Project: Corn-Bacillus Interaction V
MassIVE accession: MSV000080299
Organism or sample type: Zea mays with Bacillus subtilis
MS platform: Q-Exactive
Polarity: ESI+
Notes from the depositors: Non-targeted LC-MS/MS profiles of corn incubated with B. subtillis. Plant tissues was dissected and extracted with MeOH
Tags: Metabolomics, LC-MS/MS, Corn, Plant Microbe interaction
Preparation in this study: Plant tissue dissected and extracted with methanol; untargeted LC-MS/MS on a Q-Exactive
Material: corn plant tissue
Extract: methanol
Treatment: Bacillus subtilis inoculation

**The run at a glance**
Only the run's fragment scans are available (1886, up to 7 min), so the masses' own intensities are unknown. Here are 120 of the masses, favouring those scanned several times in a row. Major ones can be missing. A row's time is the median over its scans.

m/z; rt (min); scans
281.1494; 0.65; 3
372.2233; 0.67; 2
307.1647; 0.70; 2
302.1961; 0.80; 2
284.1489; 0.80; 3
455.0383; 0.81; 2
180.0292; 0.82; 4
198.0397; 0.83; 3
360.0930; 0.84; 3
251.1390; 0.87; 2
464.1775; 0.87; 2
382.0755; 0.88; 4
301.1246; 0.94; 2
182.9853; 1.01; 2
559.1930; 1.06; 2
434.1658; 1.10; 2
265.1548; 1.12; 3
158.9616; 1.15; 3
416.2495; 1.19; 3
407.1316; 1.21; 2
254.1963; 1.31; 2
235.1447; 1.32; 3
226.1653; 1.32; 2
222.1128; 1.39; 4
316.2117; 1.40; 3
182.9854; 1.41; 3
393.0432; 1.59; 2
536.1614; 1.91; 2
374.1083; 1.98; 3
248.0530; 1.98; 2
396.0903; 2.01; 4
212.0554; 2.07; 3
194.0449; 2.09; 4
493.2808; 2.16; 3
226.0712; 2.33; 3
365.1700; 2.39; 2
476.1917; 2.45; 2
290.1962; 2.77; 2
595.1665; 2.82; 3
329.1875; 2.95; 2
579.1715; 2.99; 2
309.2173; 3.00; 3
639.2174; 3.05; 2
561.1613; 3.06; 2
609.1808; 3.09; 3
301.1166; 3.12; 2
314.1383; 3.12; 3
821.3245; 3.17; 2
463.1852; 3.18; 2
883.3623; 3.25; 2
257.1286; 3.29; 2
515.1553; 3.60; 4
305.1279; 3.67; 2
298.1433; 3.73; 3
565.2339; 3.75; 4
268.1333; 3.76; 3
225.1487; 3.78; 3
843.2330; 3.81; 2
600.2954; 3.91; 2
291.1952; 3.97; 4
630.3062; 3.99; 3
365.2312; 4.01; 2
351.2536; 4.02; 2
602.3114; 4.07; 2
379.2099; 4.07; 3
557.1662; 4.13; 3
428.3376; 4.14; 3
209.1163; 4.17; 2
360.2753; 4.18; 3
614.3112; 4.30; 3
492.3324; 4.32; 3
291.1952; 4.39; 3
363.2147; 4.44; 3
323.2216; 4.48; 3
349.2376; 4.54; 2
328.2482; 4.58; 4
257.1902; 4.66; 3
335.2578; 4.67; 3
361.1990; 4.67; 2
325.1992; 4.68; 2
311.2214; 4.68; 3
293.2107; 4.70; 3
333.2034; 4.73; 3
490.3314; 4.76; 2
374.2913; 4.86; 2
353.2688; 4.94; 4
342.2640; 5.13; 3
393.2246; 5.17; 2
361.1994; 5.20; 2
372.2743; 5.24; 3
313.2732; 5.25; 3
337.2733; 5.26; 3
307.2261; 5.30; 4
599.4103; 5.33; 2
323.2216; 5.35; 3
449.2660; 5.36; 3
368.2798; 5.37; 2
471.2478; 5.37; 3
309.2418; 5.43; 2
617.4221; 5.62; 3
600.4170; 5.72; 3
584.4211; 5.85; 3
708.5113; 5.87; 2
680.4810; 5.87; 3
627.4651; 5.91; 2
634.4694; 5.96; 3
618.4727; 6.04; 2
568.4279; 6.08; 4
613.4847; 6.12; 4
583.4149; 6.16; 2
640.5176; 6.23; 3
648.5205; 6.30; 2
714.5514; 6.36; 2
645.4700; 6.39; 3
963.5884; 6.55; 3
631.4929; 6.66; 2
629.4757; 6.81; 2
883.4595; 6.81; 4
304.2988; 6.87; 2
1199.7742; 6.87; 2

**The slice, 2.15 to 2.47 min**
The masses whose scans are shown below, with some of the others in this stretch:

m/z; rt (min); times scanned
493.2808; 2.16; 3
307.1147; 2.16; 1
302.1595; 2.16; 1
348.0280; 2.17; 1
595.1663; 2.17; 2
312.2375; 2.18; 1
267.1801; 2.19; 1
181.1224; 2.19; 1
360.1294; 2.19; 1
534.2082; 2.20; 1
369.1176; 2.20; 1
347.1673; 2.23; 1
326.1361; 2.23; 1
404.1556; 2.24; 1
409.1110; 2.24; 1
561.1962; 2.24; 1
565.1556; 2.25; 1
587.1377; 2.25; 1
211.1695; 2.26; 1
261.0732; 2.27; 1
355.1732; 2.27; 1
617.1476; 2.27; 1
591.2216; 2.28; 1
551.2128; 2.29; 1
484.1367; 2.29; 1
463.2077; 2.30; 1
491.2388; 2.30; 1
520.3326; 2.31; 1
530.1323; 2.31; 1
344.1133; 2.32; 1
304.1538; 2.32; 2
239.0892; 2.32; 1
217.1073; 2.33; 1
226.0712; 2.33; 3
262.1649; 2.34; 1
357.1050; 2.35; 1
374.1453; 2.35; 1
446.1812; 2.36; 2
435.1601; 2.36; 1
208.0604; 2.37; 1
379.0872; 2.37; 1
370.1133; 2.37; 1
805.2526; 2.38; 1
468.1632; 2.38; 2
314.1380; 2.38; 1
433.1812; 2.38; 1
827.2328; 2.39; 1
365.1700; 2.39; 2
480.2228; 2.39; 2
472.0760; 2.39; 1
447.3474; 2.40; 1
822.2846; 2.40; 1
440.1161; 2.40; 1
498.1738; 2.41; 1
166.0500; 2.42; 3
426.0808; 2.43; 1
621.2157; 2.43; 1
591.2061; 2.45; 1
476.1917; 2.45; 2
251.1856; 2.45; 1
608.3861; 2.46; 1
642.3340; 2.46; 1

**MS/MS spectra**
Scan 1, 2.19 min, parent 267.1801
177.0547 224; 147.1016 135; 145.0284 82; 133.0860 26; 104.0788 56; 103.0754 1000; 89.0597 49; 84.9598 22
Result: Tentatively 2,5,8,11,14,17-Hexaoxaoctadecane, COCCOCCOCCOCCOCCOC (C12H26O6, [M+H]+). Estimated probability 0.59. Class: Organooxygen compounds.
Possible structures for C12H26O6 [M+H]+ (probability):
  2,5,8,11,14,17-Hexaoxaoctadecane, COCCOCCOCCOCCOCCOC (0.59)
  not listed (0.41)
Fragment ions:
  147.1016: C7H15O3+
  103.0754: C5H11O2+
  89.0597: C4H9O2+

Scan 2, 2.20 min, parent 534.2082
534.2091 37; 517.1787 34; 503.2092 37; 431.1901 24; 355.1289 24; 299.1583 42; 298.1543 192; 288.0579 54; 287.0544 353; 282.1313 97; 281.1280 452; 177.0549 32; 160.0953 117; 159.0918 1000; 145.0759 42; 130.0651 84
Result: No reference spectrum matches. Tentative formulas, best first: C20H33ClN7O8+ 0.66; C17H33FN5O13+ 0.32. If right, neutral C20H32ClN7O8, [M+H]+. Assuming C20H33ClN7O8+: assigned ions: 159.0918 C10H11N2+, 145.0759 C9H9N2+, 130.0651 C9H8N+.

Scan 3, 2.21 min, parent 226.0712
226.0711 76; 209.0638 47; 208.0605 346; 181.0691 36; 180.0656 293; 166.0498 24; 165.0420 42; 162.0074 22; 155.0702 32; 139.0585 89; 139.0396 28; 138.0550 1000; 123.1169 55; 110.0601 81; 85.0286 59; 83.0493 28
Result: Ion C10H12NO5+, likely [M+H]+ of C10H11NO5; structure open. Estimated probability 0.97.
Fragment ions:
  226.0711: C10H12NO5+ (precursor)
  208.0605: C10H10NO4+
  180.0656: C9H10NO3+
  138.0550: C7H8NO2+
  110.0601: C6H8NO+
  85.0286: C4H5O2+

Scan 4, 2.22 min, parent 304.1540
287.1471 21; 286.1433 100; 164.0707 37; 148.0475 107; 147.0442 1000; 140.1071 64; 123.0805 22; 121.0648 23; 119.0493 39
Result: Ion C17H22NO4+, likely [M+H]+ of C17H21NO4; structure open. Estimated probability 0.86.
Fragment ions:
  286.1433: C17H20NO3+
  147.0442: C9H7O2+
  140.1071: C8H14NO+

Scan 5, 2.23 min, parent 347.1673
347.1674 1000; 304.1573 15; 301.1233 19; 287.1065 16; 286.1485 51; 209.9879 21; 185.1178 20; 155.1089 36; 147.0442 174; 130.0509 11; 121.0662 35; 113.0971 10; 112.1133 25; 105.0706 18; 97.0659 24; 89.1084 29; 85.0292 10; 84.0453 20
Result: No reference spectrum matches. No confident formula. Fragments with one fitting formula: 105.0706 C8H9+, 85.0292 C4H5O2+.

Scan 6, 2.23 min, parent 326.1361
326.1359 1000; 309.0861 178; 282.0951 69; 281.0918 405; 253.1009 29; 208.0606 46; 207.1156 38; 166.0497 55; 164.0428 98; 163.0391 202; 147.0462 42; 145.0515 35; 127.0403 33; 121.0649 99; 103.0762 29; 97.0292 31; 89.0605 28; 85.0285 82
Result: Composition C17H21NNaO4+; not identified further. Another ion of the same compound would help confirm this.

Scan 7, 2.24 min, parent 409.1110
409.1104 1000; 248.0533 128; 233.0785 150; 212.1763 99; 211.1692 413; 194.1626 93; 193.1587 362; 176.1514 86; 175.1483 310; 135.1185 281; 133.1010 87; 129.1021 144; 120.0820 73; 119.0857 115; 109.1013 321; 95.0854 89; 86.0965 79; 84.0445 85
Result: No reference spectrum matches. No confident formula. Mass differences fit C6H8O6 to 233.0785. Fragments with one fitting formula: 133.1010 C10H13+, 119.0857 C9H11+, 109.1013 C8H13+, 95.0854 C7H11+, 86.0965 C5H12N+, 84.0445 C4H6NO+. Possible markers: 86.0965 (leucine or isoleucine immonium), 84.0445 (glutamate or glutamine fragment).

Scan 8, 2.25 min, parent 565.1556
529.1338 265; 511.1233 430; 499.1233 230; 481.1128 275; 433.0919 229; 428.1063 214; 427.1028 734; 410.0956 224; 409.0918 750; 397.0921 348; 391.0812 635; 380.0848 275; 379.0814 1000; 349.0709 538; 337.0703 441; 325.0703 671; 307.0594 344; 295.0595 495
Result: Composition C26H29O14+; not identified further. Estimated probability 1.00. Class: Flavonoids.
Fragment ions:
  529.1338: C26H25O12+
  511.1233: C26H23O11+
  499.1233: C25H23O11+
  481.1128: C25H21O10+
  433.0919: C24H17O8+
  427.1028: C22H19O9+
  397.0921: C21H17O8+
  337.0703: C19H13O6+
  325.0703: C18H13O6+
  307.0594: C18H11O5+
  295.0595: C17H11O5+

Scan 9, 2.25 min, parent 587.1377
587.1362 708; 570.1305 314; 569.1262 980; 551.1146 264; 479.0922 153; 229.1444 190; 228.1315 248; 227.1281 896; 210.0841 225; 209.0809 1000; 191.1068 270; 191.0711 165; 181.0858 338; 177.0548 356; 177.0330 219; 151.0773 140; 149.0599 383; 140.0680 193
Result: Ion C26H28NaO14+, likely [M+Na]+ of C26H28O14; structure open. Estimated probability 0.74.
Fragment ions:
  587.1362: C26H28NaO14+ (precursor)
  569.1262: C26H26NaO13+
  229.1444: C12H21O4+
  227.1281: C12H19O4+
  209.0809: C11H13O4+
  191.1068: C12H15O2+
  191.0711: C11H11O3+
  181.0858: C10H13O3+
  177.0548: C10H9O3+
  149.0599: C9H9O2+

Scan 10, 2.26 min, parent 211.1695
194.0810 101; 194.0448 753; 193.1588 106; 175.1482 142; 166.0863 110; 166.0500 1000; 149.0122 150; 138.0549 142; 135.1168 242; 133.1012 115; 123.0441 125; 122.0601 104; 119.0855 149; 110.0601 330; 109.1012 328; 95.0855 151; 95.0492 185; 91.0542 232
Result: Ion C13H23O2+, likely [M+H]+ of C13H22O2; structure open. Some main peaks are unassigned, so the spectrum may be mixed.

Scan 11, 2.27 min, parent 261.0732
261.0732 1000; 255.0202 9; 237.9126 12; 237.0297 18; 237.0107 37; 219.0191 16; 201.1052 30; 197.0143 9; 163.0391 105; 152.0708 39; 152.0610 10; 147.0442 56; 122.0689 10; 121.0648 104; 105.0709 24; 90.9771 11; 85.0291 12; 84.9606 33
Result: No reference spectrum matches. No confident formula. Fragments with one fitting formula: 152.0708 C8H10NO2+, 121.0648 C8H9O+, 85.0291 C4H5O2+.

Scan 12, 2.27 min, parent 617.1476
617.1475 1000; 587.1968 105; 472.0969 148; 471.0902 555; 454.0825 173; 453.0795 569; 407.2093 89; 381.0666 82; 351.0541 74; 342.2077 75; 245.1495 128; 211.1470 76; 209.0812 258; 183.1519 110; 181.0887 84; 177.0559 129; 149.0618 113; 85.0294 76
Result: [M+Na]+ of C27H30O15; probably 2''-O-rhamnosylisoorietin, CC1OC(OC2C(c3c(O)cc4oc(-c5ccc(O)c(O)c5)cc(=O)c4c3O)OC(CO)C(O)C2O)C(O)C(O)C1O or a near isomer. Estimated probability 0.87.
Fragment ions:
  617.1475: C27H30NaO15+ (precursor)
  472.0969: C21H21NaO11+•
  471.0902: C21H20NaO11+
  453.0795: C21H18NaO10+
  381.0666: C13H17O13+
  209.0812: C11H13O4+
  85.0294: C4H5O2+

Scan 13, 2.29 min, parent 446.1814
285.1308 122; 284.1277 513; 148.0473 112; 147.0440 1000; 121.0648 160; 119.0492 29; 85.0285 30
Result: [M+H]+ of C23H27NO8; a weak lead is O=C(C=Cc1ccc(OC2OC(CO)C(O)C(O)C2O)cc1)NCCc1ccc(O)cc1 or something close to it. Estimated probability 0.52. Class: Organooxygen compounds.
Fragment ions:
  284.1277: C17H18NO3+
  147.0440: C9H7O2+
  121.0648: C8H9O+

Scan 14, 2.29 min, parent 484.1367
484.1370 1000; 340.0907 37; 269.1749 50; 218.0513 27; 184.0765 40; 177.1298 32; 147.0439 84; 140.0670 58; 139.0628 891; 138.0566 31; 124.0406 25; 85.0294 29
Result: Appears at about the same time as scan 13, and the two masses fit one molecule, C23H27NO8, as [M+H]+ there and [M+K]+ here. [M+K]+ of C23H27NO8; a weak lead is O=C(C=Cc1ccc(OC2OC(CO)C(O)C(O)C2O)cc1)NCCc1ccc(O)cc1 or something close to it. Estimated probability 0.51. Class: Organooxygen compounds. Another ion of the same compound would help confirm this.
Fragment ions:
  484.1370: C23H27KNO8+ (precursor)
  184.0765: C12H10NO+
  147.0439: C9H7O2+
  139.0628: C7H9NO2+•

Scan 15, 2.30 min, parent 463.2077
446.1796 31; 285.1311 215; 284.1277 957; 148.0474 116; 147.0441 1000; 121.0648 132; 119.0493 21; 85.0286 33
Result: Elutes with scan 13, and together they fit one molecule, C23H27NO8, as [M+H]+ there and [M+NH4]+ here. That would make the ion C23H31N2O8+.
Possible structures for C23H27NO8 [M+NH4]+ (probability):
  O=C(C=Cc1ccc(O)cc1)NCCc1ccc(OC2OC(CO)C(O)C(O)C2O)cc1 (0.21)
  O=C(C=Cc1ccc(OC2OC(CO)C(O)C(O)C2O)cc1)NCCc1ccc(O)cc1 (0.20)
  not listed (0.59)
Fragment ions:
  284.1277: C17H18NO3+
  147.0441: C9H7O2+
  121.0648: C8H9O+

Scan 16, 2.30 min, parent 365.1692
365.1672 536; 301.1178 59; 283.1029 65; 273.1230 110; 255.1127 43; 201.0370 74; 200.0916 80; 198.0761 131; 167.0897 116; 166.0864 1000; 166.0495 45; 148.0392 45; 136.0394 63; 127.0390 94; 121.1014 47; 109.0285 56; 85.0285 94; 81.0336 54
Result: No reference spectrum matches. No confident formula. Fragments with one fitting formula: 109.0285 C6H5O2+, 85.0285 C4H5O2+, 81.0336 C5H5O+.

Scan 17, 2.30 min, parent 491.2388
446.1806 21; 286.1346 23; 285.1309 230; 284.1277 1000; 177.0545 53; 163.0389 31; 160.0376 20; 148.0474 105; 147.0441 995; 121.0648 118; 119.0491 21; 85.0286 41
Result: Tentative composition C25H35N2O8+. Another ion of the same compound would help confirm this. Estimated probability 0.83.
Fragment ions:
  284.1277: C17H18NO3+
  177.0545: C10H9O3+
  147.0441: C9H7O2+
  121.0648: C8H9O+
  85.0286: C4H5O2+

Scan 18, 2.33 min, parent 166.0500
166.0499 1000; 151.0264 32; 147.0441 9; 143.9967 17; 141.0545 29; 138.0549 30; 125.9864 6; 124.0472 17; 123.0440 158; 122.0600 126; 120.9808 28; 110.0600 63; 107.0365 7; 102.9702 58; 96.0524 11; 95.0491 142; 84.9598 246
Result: Composition C8H8NO3+; not identified further. Estimated probability 1.00. Class: Benzoxazoles. May be an in-source fragment.
Fragment ions:
  166.0499: C8H8NO3+ (precursor)
  151.0264: C7H5NO3+•
  138.0549: C7H8NO2+
  123.0440: C7H7O2+
  122.0600: C7H8NO+
  110.0600: C6H8NO+
  95.0491: C6H7O+

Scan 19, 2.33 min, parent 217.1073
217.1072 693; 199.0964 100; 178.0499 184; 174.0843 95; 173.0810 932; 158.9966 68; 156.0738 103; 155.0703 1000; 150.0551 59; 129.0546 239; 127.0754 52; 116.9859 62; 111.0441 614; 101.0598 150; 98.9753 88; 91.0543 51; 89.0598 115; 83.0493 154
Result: Tentatively Lactone G (AA-DEG), O=C1CCCCC(=O)OCCOCCO1 (C10H16O5, [M+H]+). Estimated probability 0.62.
Possible structures for C10H16O5 [M+H]+ (probability):
  Lactone G (AA-DEG), O=C1CCCCC(=O)OCCOCCO1 (0.62)
  not listed (0.38)
Fragment ions:
  217.1072: C10H17O5+ (precursor)
  199.0964: C10H15O4+
  173.0810: C8H13O4+
  155.0703: C8H11O3+
  129.0546: C6H9O3+
  127.0754: C7H11O2+
  111.0441: C6H7O2+
  101.0598: C5H9O2+
  91.0543: C7H7+
  89.0598: C4H9O2+
  83.0493: C5H7O+

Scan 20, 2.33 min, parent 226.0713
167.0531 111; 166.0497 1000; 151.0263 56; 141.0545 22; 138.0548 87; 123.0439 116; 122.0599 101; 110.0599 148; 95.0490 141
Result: Tentative: HDMBOA (C10H11NO5, [M+H]+), COc1ccc2c(c1)OC(O)C(=O)N2OC, or a close isomer.
Fragment ions:
  166.0497: C8H8NO3+
  138.0548: C7H8NO2+
  122.0599: C7H8NO+
  110.0599: C6H8NO+

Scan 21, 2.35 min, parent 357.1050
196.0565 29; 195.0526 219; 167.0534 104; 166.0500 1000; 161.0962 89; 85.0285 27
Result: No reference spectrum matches. Tentative formulas, best first: C13H17N4O8+ 0.18; C16H16F3N2O4+ 0.09. Mass differences fit C6H10O5 to 195.0526.

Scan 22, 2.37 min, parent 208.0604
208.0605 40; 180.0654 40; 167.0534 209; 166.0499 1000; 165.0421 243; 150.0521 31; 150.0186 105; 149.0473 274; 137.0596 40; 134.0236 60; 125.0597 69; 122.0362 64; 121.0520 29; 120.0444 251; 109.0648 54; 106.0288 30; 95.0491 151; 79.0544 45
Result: Tentative composition C10H10NO4+. Estimated probability 0.81.
Fragment ions:
  208.0605: C10H10NO4+ (precursor)
  166.0499: C8H8NO3+
  165.0421: C8H7NO3+•
  150.0186: C7H4NO3+
  149.0473: C8H7NO2+•
  137.0596: C8H9O2+
  134.0236: C7H4NO2+
  125.0597: C7H9O2+
  120.0444: C7H6NO+
  109.0648: C7H9O+
  95.0491: C6H7O+
  79.0544: C6H7+

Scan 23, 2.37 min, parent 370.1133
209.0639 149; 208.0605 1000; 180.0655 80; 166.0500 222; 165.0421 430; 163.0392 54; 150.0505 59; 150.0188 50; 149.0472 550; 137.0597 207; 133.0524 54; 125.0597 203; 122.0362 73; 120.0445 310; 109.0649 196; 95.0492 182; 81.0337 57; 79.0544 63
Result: Tentative composition C16H20NO9+. Estimated probability 0.89.
Fragment ions:
  208.0605: C10H10NO4+
  180.0655: C9H10NO3+
  166.0500: C8H8NO3+
  165.0421: C8H7NO3+•
  163.0392: C9H7O3+
  150.0188: C7H4NO3+
  149.0472: C8H7NO2+•
  137.0597: C8H9O2+
  125.0597: C7H9O2+
  120.0445: C7H6NO+
  109.0649: C7H9O+
  95.0492: C6H7O+
  81.0337: C5H5O+
  79.0544: C6H7+

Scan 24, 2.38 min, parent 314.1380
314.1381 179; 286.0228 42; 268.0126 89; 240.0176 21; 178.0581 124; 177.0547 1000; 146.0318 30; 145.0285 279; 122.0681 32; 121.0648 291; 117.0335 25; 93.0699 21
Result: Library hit: feruloyltyramine; C18H19NO4; [M+H]+; COc1cc(C=CC(=O)NCCc2ccc(O)cc2)ccc1O. Belongs to Phenols.
Fragment ions:
  314.1381: C18H20NO4+ (precursor)
  177.0547: C10H9O3+ feruloyl acylium
  145.0285: C9H5O2+
  121.0648: C8H9O+ (*CCc1ccc(O)cc1)
  117.0335: C8H5O+
  93.0699: C7H9+

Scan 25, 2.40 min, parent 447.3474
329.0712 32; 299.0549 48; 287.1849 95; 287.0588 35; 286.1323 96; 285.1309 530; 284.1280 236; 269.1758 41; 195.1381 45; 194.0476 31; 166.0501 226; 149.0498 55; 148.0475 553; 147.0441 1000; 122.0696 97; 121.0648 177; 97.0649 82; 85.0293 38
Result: Ion C28H47O4+, likely [M+H]+ of C28H46O4; structure open. Some main peaks are unassigned, so the spectrum may be mixed.

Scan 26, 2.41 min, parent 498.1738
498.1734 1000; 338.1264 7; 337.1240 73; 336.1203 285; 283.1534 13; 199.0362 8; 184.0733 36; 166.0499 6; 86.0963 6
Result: [M+Na]+ of C24H29NO9; a weak lead is COc1cc(C=CC(=O)NCCc2ccc(O)cc2)ccc1OC1OC(CO)C(O)C(O)C1O or something close to it. Estimated probability 0.52. Class: Organooxygen compounds.
Possible structures for C24H29NO9 [M+Na]+ (probability):
  COc1cc(C=CC(=O)NCCc2ccc(O)cc2)ccc1OC1OC(CO)C(O)C(O)C1O (0.07)
  COc1cc2c(cc1OC1OC(CO)C(O)C(O)C1O)CCN1C(=O)C=C3C=CC(OC)CC321 (0.07)
  not listed (0.86)
Fragment ions:
  498.1734: C24H29NNaO9+ (precursor)
  336.1203: C18H19NNaO4+
  283.1534: C15H23O5+

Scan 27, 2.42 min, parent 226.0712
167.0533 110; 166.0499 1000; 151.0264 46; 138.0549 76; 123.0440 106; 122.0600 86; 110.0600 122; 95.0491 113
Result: Composition C10H12NO5+; not identified further. Estimated probability 1.00.
Fragment ions:
  166.0499: C8H8NO3+
  138.0549: C7H8NO2+
  123.0440: C7H7O2+
  122.0600: C7H8NO+
  110.0600: C6H8NO+
  95.0491: C6H7O+

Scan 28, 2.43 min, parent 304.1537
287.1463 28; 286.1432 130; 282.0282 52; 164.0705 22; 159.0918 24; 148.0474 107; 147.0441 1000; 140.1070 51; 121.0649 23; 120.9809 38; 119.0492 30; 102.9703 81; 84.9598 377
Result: Ion C17H22NO4+, likely [M+H]+ of C17H21NO4; structure open. Estimated probability 0.86.
Fragment ions:
  286.1432: C17H20NO3+
  147.0441: C9H7O2+
  140.1070: C8H14NO+

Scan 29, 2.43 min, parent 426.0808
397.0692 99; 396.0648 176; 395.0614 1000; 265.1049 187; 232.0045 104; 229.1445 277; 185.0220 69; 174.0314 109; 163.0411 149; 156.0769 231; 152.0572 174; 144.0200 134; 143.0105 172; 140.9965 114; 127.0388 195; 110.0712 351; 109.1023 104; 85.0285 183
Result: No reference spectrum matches. Tentative formulas, best first: C15H17N5O8P+ 0.30. Fragments with one fitting formula: 110.0712 C5H8N3+, 85.0285 C4H5O2+. Possible markers: 110.0712 (histidine immonium).

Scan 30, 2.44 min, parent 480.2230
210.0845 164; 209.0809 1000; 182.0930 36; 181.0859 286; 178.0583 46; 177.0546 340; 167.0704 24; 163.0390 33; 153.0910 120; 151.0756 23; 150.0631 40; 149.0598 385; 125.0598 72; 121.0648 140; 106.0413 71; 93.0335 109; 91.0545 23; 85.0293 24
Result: Ion C24H34NO9+, likely [M+NH4]+ of C24H30O9; structure open. Estimated probability 0.96.
Fragment ions:
  209.0809: C11H13O4+
  181.0859: C10H13O3+
  177.0546: C10H9O3+
  153.0910: C9H13O2+
  149.0598: C9H9O2+
  125.0598: C7H9O2+
  121.0648: C8H9O+
  93.0335: C6H5O+

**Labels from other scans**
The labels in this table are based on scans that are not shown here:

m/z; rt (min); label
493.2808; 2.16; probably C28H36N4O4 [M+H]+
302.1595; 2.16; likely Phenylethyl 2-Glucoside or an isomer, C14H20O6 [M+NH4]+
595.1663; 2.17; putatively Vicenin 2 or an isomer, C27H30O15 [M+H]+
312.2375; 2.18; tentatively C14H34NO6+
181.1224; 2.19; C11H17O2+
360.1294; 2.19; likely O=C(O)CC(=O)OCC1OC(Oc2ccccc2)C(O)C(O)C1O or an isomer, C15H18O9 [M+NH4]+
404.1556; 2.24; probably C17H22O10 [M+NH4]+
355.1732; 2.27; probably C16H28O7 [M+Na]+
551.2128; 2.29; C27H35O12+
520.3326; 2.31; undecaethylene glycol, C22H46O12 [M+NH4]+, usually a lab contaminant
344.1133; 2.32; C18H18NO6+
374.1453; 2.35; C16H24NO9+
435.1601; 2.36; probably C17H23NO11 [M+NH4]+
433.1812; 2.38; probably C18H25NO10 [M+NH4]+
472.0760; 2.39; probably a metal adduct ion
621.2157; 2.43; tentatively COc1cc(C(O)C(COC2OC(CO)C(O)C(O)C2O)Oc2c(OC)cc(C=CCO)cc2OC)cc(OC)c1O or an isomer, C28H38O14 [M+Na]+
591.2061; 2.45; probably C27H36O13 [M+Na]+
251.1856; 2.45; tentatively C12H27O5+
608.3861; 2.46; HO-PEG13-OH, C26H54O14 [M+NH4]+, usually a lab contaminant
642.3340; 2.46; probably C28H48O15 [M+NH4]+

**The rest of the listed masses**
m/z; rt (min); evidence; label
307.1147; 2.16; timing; probably [M+Na]+ of the molecule that gives 302.1595 (likely Phenylethyl 2-Glucoside or an isomer)
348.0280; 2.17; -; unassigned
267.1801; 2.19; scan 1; tentatively 2,5,8,11,14,17-Hexaoxaoctadecane, C12H26O6 [M+H]+, usually a lab contaminant
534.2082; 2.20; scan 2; unassigned
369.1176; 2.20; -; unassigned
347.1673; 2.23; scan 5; unassigned
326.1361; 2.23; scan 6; probably C17H21NNaO4+
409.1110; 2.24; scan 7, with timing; probably [M+Na]+ of the molecule that gives 404.1556 (C17H22O10)
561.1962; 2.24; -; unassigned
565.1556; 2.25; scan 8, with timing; probably [M+H]+ of the molecule that gives 587.1377 (C26H28O14)
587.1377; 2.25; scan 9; probably C26H28O14 [M+Na]+
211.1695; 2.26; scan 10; probably C13H22O2 [M+H]+ (the spectrum may be mixed)
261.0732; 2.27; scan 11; unassigned
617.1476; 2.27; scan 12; likely 2''-O-rhamnosylisoorietin or an isomer, C27H30O15 [M+Na]+
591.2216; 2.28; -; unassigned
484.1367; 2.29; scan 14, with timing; probably [M+K]+ of the molecule that gives 446.1812 (C23H27NO8)
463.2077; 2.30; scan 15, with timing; probably [M+NH4]+ of the molecule that gives 446.1812 (C23H27NO8)
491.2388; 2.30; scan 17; tentatively C25H35N2O8+
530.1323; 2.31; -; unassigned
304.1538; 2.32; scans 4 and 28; probably C17H21NO4 [M+H]+
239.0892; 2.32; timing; probably [M+Na]+ of the molecule that gives 217.1073 (tentatively Lactone G (AA-DEG)), usually a lab contaminant
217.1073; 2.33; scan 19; tentatively Lactone G (AA-DEG), C10H16O5 [M+H]+, usually a lab contaminant
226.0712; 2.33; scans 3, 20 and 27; tentatively HDMBOA or an isomer, C10H11NO5 [M+H]+
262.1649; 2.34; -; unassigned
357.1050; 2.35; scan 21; unassigned
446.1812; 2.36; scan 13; tentatively O=C(C=Cc1ccc(OC2OC(CO)C(O)C(O)C2O)cc1)NCCc1ccc(O)cc1 or an isomer, C23H27NO8 [M+H]+
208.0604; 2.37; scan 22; tentatively C10H10NO4+
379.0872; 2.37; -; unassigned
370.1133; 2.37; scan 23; tentatively C16H20NO9+
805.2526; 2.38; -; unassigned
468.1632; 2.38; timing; probably [M+Na]+ of the molecule that gives 446.1812 (C23H27NO8)
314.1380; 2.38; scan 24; putatively feruloyltyramine, C18H19NO4 [M+H]+
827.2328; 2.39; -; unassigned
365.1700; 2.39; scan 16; unassigned
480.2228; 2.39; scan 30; probably C24H30O9 [M+NH4]+
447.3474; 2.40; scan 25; probably C28H46O4 [M+H]+ (the spectrum may be mixed)
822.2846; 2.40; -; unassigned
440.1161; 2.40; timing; probably [M+Na]+ of the molecule that gives 435.1601 (C17H23NO11)
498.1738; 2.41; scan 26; tentatively COc1cc(C=CC(=O)NCCc2ccc(O)cc2)ccc1OC1OC(CO)C(O)C(O)C1O or an isomer, C24H29NO9 [M+Na]+
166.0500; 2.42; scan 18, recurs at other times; C8H8NO3+ (perhaps background, or a peak's tail)
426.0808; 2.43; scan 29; unassigned
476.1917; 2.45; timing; probably [M+H]+ of the molecule that gives 498.1738 (C24H29NO9)

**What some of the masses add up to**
- At 2.16 min, 2 masses probably come from one molecule, likely Phenylethyl 2-Glucoside or an isomer (C14H20O6): 302.1595 [M+NH4]+ and 307.1147 [M+Na]+.
- At 2.24 min, 2 masses probably come from one molecule, C17H22O10: 404.1556 [M+NH4]+ and 409.1110 [M+Na]+.
- At 2.25 min, 2 masses probably come from one molecule, C26H28O14: 587.1377 [M+Na]+ and 565.1556 [M+H]+.
- At 2.33 min, 2 masses probably come from one molecule, tentatively Lactone G (AA-DEG) (C10H16O5), usually a lab contaminant: 217.1073 [M+H]+ and 239.0892 [M+Na]+.
- At 2.36 min, 4 masses probably come from one molecule, tentatively O=C(C=Cc1ccc(OC2OC(CO)C(O)C(O)C2O)cc1)NCCc1ccc(O)cc1 or an isomer (C23H27NO8): 446.1812 [M+H]+, 468.1632 [M+Na]+, 463.2077 [M+NH4]+ and 484.1367 [M+K]+.
- At 2.36 min, 2 masses probably come from one molecule, C17H23NO11: 435.1601 [M+NH4]+ and 440.1161 [M+Na]+.
- At 2.41 min, 2 masses probably come from one molecule, tentatively COc1cc(C=CC(=O)NCCc2ccc(O)cc2)ccc1OC1OC(CO)C(O)C(O)C1O or an isomer (C24H29NO9): 498.1738 [M+Na]+ and 476.1917 [M+H]+.